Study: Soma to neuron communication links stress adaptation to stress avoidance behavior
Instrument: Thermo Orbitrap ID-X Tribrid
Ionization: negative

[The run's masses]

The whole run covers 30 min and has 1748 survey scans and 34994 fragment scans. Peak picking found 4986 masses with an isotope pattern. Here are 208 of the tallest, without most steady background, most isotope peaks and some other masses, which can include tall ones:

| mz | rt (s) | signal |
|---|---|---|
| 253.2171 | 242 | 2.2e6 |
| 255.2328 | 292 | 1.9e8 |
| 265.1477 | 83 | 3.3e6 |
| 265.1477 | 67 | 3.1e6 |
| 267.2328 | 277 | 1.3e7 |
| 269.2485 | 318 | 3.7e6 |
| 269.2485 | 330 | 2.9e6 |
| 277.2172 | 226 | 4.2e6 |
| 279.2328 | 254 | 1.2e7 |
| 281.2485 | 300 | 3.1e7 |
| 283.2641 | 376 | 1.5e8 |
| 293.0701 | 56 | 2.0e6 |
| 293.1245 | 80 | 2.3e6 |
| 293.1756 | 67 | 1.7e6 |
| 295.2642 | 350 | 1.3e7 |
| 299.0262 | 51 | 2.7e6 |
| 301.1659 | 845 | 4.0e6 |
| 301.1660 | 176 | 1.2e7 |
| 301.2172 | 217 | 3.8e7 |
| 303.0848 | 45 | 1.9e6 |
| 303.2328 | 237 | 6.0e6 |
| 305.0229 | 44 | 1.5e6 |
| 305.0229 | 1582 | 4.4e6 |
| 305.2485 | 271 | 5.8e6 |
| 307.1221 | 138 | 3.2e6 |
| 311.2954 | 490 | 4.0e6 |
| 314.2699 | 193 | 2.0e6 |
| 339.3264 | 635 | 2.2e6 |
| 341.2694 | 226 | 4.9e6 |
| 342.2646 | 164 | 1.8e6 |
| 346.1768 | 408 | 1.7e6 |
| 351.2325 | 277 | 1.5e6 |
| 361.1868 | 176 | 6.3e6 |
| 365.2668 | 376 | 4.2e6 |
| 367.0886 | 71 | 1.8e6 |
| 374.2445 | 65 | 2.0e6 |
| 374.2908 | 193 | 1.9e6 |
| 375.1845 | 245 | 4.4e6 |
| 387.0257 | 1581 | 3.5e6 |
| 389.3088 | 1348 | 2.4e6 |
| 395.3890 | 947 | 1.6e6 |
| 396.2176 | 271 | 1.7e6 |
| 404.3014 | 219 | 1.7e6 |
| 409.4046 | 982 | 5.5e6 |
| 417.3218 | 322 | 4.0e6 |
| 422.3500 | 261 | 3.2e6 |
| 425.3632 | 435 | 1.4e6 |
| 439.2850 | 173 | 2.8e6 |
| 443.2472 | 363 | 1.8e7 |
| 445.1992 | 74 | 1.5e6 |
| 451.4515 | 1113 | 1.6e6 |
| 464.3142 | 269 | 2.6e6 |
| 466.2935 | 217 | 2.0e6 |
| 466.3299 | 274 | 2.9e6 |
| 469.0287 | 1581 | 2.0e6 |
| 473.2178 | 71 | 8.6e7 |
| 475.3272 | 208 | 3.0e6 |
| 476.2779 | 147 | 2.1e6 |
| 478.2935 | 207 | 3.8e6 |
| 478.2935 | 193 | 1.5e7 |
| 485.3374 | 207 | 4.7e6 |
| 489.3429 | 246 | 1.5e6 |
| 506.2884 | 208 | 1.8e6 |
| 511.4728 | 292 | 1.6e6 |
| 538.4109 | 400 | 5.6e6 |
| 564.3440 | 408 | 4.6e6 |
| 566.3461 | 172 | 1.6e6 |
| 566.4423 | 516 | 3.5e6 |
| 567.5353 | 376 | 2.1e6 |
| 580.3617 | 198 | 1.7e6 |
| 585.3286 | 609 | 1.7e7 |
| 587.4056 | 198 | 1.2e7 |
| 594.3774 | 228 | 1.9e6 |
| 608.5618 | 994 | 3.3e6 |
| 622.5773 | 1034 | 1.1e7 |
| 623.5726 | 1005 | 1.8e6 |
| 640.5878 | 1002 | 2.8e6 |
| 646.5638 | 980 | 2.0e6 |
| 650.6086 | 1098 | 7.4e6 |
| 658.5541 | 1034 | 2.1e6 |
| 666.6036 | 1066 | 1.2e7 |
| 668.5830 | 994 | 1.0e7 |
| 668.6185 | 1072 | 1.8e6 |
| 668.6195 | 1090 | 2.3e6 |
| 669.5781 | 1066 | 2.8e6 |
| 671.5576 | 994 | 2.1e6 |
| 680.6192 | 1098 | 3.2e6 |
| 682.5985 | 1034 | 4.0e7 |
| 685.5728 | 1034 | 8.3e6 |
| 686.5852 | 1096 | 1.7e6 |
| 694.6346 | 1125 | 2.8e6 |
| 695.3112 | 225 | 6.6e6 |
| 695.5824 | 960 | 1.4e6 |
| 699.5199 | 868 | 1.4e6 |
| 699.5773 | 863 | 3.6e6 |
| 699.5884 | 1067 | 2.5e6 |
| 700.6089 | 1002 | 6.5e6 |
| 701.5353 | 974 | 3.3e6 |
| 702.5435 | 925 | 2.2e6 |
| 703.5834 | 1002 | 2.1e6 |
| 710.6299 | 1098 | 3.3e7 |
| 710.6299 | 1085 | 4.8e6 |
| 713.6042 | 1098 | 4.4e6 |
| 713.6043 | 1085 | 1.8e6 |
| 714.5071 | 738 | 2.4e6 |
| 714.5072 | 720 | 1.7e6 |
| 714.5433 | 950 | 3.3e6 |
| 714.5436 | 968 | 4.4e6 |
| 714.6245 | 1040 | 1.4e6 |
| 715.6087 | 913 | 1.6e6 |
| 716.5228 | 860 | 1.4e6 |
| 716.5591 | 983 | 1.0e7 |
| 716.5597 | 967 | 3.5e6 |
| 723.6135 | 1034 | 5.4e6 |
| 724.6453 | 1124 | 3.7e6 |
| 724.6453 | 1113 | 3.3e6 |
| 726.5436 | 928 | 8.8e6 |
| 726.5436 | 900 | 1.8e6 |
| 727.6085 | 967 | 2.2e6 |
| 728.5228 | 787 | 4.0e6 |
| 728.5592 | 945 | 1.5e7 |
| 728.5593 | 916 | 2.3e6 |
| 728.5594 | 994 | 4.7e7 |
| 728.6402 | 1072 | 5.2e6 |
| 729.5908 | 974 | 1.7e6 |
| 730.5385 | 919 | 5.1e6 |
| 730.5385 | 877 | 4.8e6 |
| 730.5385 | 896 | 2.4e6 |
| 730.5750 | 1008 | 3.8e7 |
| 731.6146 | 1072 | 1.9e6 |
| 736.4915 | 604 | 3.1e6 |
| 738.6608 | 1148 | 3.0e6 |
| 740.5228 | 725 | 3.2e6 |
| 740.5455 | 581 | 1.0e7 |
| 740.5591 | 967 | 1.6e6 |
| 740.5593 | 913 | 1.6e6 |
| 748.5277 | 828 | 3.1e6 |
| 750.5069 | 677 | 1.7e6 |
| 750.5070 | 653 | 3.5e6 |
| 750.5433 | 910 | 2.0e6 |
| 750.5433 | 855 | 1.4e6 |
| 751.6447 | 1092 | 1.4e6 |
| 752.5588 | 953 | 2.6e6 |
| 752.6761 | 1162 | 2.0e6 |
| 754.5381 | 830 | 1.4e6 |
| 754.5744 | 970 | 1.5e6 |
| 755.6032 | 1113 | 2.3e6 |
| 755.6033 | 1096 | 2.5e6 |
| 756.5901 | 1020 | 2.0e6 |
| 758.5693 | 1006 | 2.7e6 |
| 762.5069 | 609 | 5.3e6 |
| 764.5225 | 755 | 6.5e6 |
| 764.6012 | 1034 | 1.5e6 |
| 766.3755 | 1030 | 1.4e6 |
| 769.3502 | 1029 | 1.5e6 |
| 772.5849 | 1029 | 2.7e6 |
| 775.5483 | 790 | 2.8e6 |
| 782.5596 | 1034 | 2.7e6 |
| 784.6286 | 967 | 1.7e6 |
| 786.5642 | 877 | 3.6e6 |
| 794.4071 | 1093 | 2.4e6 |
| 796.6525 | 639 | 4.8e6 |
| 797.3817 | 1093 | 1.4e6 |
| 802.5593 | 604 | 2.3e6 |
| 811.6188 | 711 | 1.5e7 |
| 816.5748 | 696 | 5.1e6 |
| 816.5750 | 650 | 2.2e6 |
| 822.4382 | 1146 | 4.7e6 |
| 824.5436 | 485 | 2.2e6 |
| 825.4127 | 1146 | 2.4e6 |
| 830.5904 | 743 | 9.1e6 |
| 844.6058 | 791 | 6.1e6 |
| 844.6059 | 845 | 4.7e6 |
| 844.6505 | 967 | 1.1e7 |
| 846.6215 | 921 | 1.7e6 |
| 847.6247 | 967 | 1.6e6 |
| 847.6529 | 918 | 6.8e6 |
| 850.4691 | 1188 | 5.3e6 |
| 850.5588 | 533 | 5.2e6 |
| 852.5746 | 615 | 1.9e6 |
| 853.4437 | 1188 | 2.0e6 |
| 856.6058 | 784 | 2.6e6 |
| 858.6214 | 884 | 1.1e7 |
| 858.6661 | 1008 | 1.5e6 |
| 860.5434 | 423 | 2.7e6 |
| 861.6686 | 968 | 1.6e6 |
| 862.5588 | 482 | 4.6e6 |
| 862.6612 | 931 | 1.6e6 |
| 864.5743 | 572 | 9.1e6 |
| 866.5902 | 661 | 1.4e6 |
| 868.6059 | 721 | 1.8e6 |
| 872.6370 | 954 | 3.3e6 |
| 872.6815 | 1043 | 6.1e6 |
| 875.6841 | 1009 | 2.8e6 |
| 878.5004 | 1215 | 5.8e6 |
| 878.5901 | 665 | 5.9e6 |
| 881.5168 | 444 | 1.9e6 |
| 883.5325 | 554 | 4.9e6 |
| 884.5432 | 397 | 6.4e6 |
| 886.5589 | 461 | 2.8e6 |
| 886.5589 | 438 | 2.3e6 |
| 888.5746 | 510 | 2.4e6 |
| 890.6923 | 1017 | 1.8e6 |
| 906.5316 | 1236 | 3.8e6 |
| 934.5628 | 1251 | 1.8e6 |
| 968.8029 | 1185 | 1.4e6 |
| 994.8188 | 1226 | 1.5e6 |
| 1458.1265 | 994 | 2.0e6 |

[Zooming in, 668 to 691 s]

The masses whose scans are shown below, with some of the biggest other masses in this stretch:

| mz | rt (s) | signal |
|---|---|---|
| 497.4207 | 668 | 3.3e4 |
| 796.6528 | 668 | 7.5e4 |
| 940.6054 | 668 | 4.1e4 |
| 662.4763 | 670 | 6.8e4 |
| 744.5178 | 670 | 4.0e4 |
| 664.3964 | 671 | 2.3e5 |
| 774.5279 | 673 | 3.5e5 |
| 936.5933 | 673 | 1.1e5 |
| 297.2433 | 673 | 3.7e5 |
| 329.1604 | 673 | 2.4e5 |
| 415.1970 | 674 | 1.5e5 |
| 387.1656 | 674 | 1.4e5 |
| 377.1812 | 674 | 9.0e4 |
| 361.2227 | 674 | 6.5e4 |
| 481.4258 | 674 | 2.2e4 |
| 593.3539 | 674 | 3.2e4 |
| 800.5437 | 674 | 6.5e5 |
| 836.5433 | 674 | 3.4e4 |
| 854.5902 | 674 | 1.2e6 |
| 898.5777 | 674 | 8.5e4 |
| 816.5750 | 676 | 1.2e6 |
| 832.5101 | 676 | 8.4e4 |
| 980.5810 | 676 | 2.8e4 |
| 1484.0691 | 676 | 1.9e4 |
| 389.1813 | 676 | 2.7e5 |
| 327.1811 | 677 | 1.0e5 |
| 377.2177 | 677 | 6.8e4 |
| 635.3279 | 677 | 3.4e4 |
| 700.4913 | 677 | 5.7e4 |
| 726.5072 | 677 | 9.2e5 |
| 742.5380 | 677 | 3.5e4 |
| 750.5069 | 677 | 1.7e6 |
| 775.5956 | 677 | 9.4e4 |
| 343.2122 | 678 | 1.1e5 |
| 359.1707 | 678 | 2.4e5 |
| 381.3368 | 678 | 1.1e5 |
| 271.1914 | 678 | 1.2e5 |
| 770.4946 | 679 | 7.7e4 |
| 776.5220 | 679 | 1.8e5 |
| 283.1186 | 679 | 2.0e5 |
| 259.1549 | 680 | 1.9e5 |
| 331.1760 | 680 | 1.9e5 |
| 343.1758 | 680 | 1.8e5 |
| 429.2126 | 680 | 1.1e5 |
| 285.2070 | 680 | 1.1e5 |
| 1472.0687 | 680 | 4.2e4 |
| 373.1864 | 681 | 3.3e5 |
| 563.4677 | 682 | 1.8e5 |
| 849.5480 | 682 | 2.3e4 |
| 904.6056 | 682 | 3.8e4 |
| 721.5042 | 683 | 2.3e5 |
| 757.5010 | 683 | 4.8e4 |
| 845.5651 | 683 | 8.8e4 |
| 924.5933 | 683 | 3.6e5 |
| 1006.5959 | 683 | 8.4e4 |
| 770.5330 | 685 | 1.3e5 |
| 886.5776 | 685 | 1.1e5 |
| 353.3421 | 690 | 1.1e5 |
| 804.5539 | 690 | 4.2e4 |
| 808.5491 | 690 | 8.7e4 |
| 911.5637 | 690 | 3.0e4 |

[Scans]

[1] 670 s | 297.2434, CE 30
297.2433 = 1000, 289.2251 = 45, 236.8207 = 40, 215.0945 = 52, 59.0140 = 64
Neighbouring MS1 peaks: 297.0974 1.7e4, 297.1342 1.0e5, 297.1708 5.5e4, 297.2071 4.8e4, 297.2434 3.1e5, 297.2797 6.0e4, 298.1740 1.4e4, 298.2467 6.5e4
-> Ion formula probably C18H33O3-.

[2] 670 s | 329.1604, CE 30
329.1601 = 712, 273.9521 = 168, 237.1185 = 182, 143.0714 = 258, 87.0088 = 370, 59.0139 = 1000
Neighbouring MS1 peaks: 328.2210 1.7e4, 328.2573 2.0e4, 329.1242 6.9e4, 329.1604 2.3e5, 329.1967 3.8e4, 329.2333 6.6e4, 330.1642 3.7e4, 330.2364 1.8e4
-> Ion formula probably C16H25O7-. This scan alone may not settle the call. Estimated probability 0.84.
Peak assignments:
  59.0139 C2H3O2-
  87.0088 C3H3O3-
  143.0714 C7H11O3-
  329.1601 precursor

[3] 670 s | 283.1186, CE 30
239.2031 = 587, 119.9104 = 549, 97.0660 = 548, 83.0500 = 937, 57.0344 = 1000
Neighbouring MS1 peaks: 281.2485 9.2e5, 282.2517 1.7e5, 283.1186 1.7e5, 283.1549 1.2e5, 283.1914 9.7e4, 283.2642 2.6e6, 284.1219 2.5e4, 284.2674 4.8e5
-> Ion formula probably C14H19O6-. This scan alone may not settle the call. Estimated probability 0.89. The spectrum may be mixed.
Peak assignments:
  57.0344 C3H5O-
  83.0500 C5H7O-
  97.0660 C6H9O-

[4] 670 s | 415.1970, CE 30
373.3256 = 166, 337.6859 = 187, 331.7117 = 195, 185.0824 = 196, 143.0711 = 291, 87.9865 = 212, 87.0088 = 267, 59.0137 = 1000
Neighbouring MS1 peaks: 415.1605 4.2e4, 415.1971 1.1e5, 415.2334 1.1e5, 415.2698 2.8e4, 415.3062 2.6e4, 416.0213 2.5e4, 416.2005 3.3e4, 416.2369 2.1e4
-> Ion formula probably C20H31O9-. Estimated probability 0.71. The spectrum may be mixed.
Peak assignments:
  59.0137 C2H3O2-
  87.0088 C3H3O3-
  143.0711 C7H11O3-
  185.0824 C9H13O4-

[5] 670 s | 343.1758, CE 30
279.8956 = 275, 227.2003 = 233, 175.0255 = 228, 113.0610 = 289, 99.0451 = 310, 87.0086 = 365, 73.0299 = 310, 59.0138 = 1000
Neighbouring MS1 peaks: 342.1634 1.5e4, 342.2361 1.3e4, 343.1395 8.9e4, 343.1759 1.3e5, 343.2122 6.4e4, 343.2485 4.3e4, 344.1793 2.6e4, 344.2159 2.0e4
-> Ion formula probably C17H27O7-. Estimated probability 0.61. The spectrum may be mixed.
Peak assignments:
  59.0138 C2H3O2-
  73.0299 C3H5O2-
  87.0086 C3H3O3-
  99.0451 C5H7O2-
  113.0610 C6H9O2-
  175.0255 C6H7O6-

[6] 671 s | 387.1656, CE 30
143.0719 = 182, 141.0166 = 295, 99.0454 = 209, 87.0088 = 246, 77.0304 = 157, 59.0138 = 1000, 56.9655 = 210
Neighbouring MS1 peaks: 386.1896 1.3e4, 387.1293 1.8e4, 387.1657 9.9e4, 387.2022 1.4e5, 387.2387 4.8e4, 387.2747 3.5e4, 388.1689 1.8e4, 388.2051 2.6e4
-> Ion formula probably C18H27O9-. Estimated probability 0.57. The spectrum may be mixed.
Peak assignments:
  59.0138 C2H3O2-
  87.0088 C3H3O3-
  99.0454 C5H7O2-
  143.0719 C7H11O3-

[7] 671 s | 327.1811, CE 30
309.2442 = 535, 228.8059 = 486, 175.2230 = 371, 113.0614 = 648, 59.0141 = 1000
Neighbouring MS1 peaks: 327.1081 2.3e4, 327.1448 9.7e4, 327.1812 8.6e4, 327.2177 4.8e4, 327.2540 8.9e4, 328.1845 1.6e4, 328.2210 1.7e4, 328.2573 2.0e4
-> Ion formula probably C17H27O6-. Estimated probability 0.89. The spectrum may be mixed.
Peak assignments:
  59.0141 C2H3O2-
  113.0614 C6H9O2-

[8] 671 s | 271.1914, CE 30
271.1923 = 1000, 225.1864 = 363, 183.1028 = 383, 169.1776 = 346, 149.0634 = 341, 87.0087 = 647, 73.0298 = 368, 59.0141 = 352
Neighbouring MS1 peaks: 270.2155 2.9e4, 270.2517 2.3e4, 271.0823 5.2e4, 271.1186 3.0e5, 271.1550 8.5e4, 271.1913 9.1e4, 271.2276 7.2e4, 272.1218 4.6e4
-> Ion formula C15H27O4-; adduct and structure open. This scan alone may not settle the call. Estimated probability 0.97. The spectrum may be mixed.
Peak assignments:
  59.0141 C2H3O2-
  73.0298 C3H5O2-
  87.0087 C3H3O3-
  183.1028 C10H15O3-
  225.1864 C14H25O2-
  271.1923 precursor

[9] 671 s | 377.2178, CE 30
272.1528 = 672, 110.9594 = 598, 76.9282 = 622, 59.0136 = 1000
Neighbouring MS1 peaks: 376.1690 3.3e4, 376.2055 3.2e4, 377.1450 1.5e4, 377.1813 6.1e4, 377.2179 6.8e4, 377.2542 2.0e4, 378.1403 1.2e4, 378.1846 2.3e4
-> Ion formula C18H33O8-; adduct and structure open. This scan alone may not settle the call. Some main peaks are unassigned, so the spectrum may be mixed. The spectrum may be mixed.

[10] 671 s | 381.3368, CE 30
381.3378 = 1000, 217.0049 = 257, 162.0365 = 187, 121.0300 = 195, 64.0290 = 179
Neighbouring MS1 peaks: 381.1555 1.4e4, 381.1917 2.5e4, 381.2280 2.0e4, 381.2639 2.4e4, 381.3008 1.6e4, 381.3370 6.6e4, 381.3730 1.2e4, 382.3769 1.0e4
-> Ion formula probably C24H45O3-. This scan alone may not settle the call. The spectrum may be mixed.

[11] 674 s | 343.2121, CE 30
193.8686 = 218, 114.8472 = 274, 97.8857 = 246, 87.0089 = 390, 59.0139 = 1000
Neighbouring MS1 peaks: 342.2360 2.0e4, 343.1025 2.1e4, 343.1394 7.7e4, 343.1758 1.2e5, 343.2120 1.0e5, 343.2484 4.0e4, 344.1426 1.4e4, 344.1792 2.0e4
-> Ion formula C18H31O6-; adduct and structure open. Estimated probability 0.93.
Peak assignments:
  59.0139 C2H3O2-
  87.0089 C3H3O3-

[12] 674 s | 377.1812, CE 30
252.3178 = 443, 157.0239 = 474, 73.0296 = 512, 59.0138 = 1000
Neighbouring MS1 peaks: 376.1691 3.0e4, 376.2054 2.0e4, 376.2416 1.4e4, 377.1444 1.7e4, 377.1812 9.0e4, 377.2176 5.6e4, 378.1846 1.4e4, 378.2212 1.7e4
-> Ion formula C17H29O9-; adduct and structure open. Estimated probability 0.92.
Peak assignments:
  59.0138 C2H3O2-
  73.0296 C3H5O2-

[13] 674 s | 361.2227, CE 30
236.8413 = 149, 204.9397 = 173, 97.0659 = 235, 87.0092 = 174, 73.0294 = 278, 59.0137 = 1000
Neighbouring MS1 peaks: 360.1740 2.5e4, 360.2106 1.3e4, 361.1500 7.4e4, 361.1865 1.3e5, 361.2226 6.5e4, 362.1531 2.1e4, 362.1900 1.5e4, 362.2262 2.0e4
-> Ion formula C18H33O7-; adduct and structure open. Estimated probability 0.98.
Peak assignments:
  59.0137 C2H3O2-
  73.0294 C3H5O2-
  87.0092 C3H3O3-
  97.0659 C6H9O-

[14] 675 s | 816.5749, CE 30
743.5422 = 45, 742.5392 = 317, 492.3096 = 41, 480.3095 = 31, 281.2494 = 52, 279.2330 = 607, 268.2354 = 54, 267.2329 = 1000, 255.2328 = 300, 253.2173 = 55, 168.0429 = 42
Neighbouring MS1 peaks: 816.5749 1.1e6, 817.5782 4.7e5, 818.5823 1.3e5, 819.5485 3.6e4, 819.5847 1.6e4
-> The fragments point to phosphatidylcholine: PC 17:1_17:1, C42H80NO8P, [M+CH3COO]-.
Peak assignments:
  168.0429 C4H11NO4P-
  253.2173 C16H29O2-
  255.2328 C16H31O2-
  267.2329 C17H31O2-
  279.2330 C18H31O2-
  281.2494 C18H33O2-
  492.3096 C24H47NO7P-
  742.5392 C41H77NO8P-

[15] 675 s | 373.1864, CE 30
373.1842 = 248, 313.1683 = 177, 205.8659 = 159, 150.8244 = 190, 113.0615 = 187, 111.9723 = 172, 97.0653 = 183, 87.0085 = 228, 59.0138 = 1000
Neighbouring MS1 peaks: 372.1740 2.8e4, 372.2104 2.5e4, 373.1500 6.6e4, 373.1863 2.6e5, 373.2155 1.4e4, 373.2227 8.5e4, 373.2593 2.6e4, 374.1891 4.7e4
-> Ion formula C18H29O8-; adduct and structure open. Estimated probability 0.98.
Peak assignments:
  59.0138 C2H3O2-
  87.0085 C3H3O3-
  97.0653 C6H9O-
  113.0615 C6H9O2-
  373.1842 precursor

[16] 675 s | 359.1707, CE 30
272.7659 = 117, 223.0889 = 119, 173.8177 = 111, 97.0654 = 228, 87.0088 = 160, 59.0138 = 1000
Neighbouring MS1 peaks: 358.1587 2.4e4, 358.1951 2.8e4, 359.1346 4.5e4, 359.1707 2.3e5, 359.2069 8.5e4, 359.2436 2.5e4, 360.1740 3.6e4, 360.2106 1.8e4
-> Ion formula C17H27O8-; adduct and structure open. Estimated probability 0.97.
Peak assignments:
  59.0138 C2H3O2-
  87.0088 C3H3O3-
  97.0654 C6H9O-

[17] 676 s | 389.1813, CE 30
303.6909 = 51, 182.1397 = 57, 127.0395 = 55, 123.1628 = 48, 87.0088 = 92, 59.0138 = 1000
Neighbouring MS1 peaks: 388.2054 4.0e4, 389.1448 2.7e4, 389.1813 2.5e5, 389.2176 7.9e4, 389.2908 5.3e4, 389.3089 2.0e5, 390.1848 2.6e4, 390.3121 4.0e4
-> Ion formula C18H29O9-; adduct and structure open. Estimated probability 0.98.
Peak assignments:
  59.0138 C2H3O2-
  87.0088 C3H3O3-
  127.0395 C6H7O3-

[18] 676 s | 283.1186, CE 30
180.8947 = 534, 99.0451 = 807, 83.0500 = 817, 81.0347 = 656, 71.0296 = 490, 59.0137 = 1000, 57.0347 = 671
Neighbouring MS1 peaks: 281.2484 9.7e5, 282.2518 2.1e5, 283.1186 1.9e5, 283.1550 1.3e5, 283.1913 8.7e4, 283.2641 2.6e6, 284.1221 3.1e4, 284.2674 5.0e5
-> Ion formula C14H19O6-; adduct and structure open. Estimated probability 0.99.
Peak assignments:
  57.0347 C3H5O-
  59.0137 C2H3O2-
  81.0347 C5H5O-
  83.0500 C5H7O-
  99.0451 C5H7O2-
Possible structures for C14H20O6 [M-H]- (probability):
  0.18 Clonostachydiol, CC1CCC(O)C=CC(=O)OC(C)C(O)C=CC(=O)O1
  0.04 10-epi-colletodiol, CC1CC=CC(=O)OC(C)CC(O)C(O)C=CC(=O)O1
  0.78 something else

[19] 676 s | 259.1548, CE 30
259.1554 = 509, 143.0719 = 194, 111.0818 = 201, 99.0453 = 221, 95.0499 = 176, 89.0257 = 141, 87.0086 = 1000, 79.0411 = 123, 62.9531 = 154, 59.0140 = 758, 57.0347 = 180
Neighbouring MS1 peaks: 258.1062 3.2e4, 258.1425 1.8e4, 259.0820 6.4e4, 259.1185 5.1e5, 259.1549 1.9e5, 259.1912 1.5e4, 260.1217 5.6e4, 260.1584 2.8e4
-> Ion formula C13H23O5-; adduct and structure open. Estimated probability 1.00.
Peak assignments:
  57.0347 C3H5O-
  59.0140 C2H3O2-
  87.0086 C3H3O3-
  95.0499 C6H7O-
  99.0453 C5H7O2-
  111.0818 C7H11O-
  143.0719 C7H11O3-
  259.1554 precursor

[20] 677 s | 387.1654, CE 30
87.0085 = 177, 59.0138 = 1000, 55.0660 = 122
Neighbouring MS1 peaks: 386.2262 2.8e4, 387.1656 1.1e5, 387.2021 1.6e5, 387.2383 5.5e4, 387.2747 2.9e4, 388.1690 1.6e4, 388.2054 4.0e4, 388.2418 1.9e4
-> Ion formula C18H27O9-; adduct and structure open. Estimated probability 0.92.
Peak assignments:
  59.0138 C2H3O2-
  87.0085 C3H3O3-

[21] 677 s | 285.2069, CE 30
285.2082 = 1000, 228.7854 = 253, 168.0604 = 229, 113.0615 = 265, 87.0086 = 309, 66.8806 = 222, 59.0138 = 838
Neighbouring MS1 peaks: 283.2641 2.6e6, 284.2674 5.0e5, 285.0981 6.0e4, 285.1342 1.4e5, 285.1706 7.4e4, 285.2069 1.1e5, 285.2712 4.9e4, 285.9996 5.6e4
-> Ion formula C16H29O4-; adduct and structure open. Estimated probability 0.99.
Peak assignments:
  59.0138 C2H3O2-
  87.0086 C3H3O3-
  113.0615 C6H9O2-
  285.2082 precursor

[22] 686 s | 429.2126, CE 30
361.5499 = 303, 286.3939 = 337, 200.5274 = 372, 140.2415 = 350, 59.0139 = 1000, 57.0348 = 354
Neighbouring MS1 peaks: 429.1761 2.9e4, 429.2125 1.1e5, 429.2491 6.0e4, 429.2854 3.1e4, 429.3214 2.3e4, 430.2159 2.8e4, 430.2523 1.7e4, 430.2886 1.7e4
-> Ion formula C21H33O9-; adduct and structure open. Some main peaks are unassigned, so the spectrum may be mixed. The spectrum may be mixed.

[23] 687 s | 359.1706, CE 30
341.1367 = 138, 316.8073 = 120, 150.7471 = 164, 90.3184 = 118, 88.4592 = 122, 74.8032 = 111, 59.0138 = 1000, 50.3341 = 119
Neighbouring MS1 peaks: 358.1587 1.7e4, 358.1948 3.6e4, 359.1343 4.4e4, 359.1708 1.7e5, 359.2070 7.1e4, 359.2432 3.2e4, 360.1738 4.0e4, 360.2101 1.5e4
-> Ion formula probably C17H27O8-. Estimated probability 0.90.
Peak assignments:
  59.0138 C2H3O2-

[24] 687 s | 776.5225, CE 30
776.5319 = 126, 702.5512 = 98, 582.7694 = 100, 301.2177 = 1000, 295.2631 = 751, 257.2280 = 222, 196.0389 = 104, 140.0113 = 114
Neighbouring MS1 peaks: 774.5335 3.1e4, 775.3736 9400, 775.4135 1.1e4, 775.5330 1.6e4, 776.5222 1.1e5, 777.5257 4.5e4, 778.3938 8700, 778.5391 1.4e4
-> [M-H]- of PE 19:1_20:5, C44H76NO8P (rule-based lipid annotation).
Peak assignments:
  140.0113 C2H7NO4P-
  196.0389 C5H11NO5P-
  257.2280 C19H29-
  301.2177 C20H29O2-
  776.5319 precursor

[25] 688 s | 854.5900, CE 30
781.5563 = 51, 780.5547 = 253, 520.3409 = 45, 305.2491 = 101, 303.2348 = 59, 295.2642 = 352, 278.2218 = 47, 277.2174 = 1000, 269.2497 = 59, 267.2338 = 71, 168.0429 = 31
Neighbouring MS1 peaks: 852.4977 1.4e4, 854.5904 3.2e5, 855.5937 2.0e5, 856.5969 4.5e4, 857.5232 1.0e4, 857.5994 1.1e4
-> [M+CH3COO]- of PC 18:3_19:1, C45H82NO8P (rule-based lipid annotation).
Peak assignments:
  267.2338 C17H31O2-
  277.2174 C18H29O2-
  295.2642 C19H35O2-
  305.2491 C20H33O2-
  520.3409 C26H51NO7P-
  780.5547 C44H79NO8P-

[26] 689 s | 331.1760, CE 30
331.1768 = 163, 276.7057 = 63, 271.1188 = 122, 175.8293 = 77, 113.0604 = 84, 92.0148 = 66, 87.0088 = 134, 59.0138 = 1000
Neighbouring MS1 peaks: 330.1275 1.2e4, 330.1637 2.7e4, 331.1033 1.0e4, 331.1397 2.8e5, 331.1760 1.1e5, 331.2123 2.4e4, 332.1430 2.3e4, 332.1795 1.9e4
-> Ion formula C16H27O7-; adduct and structure open. Estimated probability 0.98.
Peak assignments:
  59.0138 C2H3O2-
  87.0088 C3H3O3-
  113.0604 C6H9O2-
  271.1188 C13H19O6-
  331.1768 precursor

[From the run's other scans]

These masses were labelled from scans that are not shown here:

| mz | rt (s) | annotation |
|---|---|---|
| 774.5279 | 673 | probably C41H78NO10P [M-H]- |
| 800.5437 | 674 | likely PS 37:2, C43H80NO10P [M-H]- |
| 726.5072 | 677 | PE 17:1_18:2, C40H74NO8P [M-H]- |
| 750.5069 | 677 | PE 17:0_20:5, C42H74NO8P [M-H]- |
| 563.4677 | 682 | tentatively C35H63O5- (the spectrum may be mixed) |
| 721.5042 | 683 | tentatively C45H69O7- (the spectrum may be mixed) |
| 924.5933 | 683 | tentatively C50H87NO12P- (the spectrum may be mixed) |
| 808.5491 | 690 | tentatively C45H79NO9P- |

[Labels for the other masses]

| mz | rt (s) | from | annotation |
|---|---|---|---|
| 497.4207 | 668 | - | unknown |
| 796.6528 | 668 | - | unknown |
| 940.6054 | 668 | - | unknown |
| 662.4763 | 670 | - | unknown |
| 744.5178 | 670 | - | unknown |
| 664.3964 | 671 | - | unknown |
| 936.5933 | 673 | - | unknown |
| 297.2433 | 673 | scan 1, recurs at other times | tentatively C18H33O3- (perhaps background, or a peak's tail) |
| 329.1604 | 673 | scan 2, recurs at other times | tentatively C16H25O7- (perhaps background, or a peak's tail) |
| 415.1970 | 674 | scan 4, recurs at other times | tentatively C20H31O9- (the spectrum may be mixed) (perhaps background, or a peak's tail) |
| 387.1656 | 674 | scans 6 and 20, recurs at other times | tentatively C18H27O9- (the spectrum may be mixed) (perhaps background, or a peak's tail) |
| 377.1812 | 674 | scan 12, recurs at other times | C17H29O9- (perhaps background, or a peak's tail) |
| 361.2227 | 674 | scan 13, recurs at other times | C18H33O7- (perhaps background, or a peak's tail) |
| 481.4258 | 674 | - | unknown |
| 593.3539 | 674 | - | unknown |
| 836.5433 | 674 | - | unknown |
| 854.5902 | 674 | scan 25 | PC 18:3_19:1, C45H82NO8P [M+CH3COO]- |
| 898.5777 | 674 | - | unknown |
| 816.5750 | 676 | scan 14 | PC 17:1_17:1, C42H80NO8P [M+CH3COO]- |
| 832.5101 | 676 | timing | probably [M-H+CH3COONa]- of the molecule that gives 750.5069 (PE 17:0_20:5) |
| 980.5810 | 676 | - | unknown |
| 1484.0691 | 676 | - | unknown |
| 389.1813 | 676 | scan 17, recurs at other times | C18H29O9- (perhaps background, or a peak's tail) |
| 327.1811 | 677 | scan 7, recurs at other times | tentatively C17H27O6- (the spectrum may be mixed) (perhaps background, or a peak's tail) |
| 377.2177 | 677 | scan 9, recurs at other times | probably C18H33O8- (the spectrum may be mixed) (perhaps background, or a peak's tail) |
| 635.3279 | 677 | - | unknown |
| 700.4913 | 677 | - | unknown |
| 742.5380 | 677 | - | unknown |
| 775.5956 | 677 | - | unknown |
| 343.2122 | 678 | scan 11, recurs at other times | C18H31O6- (perhaps background, or a peak's tail) |
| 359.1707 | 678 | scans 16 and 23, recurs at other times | C17H27O8- (perhaps background, or a peak's tail) |
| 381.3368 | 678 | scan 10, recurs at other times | tentatively C24H45O3- (the spectrum may be mixed) (perhaps background, or a peak's tail) |
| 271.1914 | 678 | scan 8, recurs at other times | probably C15H27O4- (the spectrum may be mixed) (perhaps background, or a peak's tail) |
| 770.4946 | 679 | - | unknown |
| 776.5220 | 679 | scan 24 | PE 19:1_20:5, C44H76NO8P [M-H]- |
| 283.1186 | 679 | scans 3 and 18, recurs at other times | tentatively C14H19O6- (the spectrum may be mixed) (perhaps background, or a peak's tail) |
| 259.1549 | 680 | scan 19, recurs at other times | C13H23O5- (perhaps background, or a peak's tail) |
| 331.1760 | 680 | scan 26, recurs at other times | C16H27O7- (perhaps background, or a peak's tail) |
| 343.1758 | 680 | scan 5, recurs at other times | tentatively C17H27O7- (the spectrum may be mixed) (perhaps background, or a peak's tail) |
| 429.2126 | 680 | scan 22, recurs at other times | probably C21H33O9- (the spectrum may be mixed) (perhaps background, or a peak's tail) |
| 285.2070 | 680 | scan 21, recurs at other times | C16H29O4- (perhaps background, or a peak's tail) |
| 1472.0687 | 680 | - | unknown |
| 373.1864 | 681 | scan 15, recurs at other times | C18H29O8- (perhaps background, or a peak's tail) |
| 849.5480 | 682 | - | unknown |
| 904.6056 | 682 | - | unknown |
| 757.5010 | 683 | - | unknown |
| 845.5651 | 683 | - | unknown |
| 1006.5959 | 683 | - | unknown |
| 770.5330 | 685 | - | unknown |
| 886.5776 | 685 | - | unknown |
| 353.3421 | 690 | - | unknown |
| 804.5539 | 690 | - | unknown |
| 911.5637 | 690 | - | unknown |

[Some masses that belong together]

- At 677 s, 2 masses probably come from one molecule, PE 17:0_20:5 (C42H74NO8P): 750.5069 [M-H]- and 832.5101 [M-H+CH3COONa]-.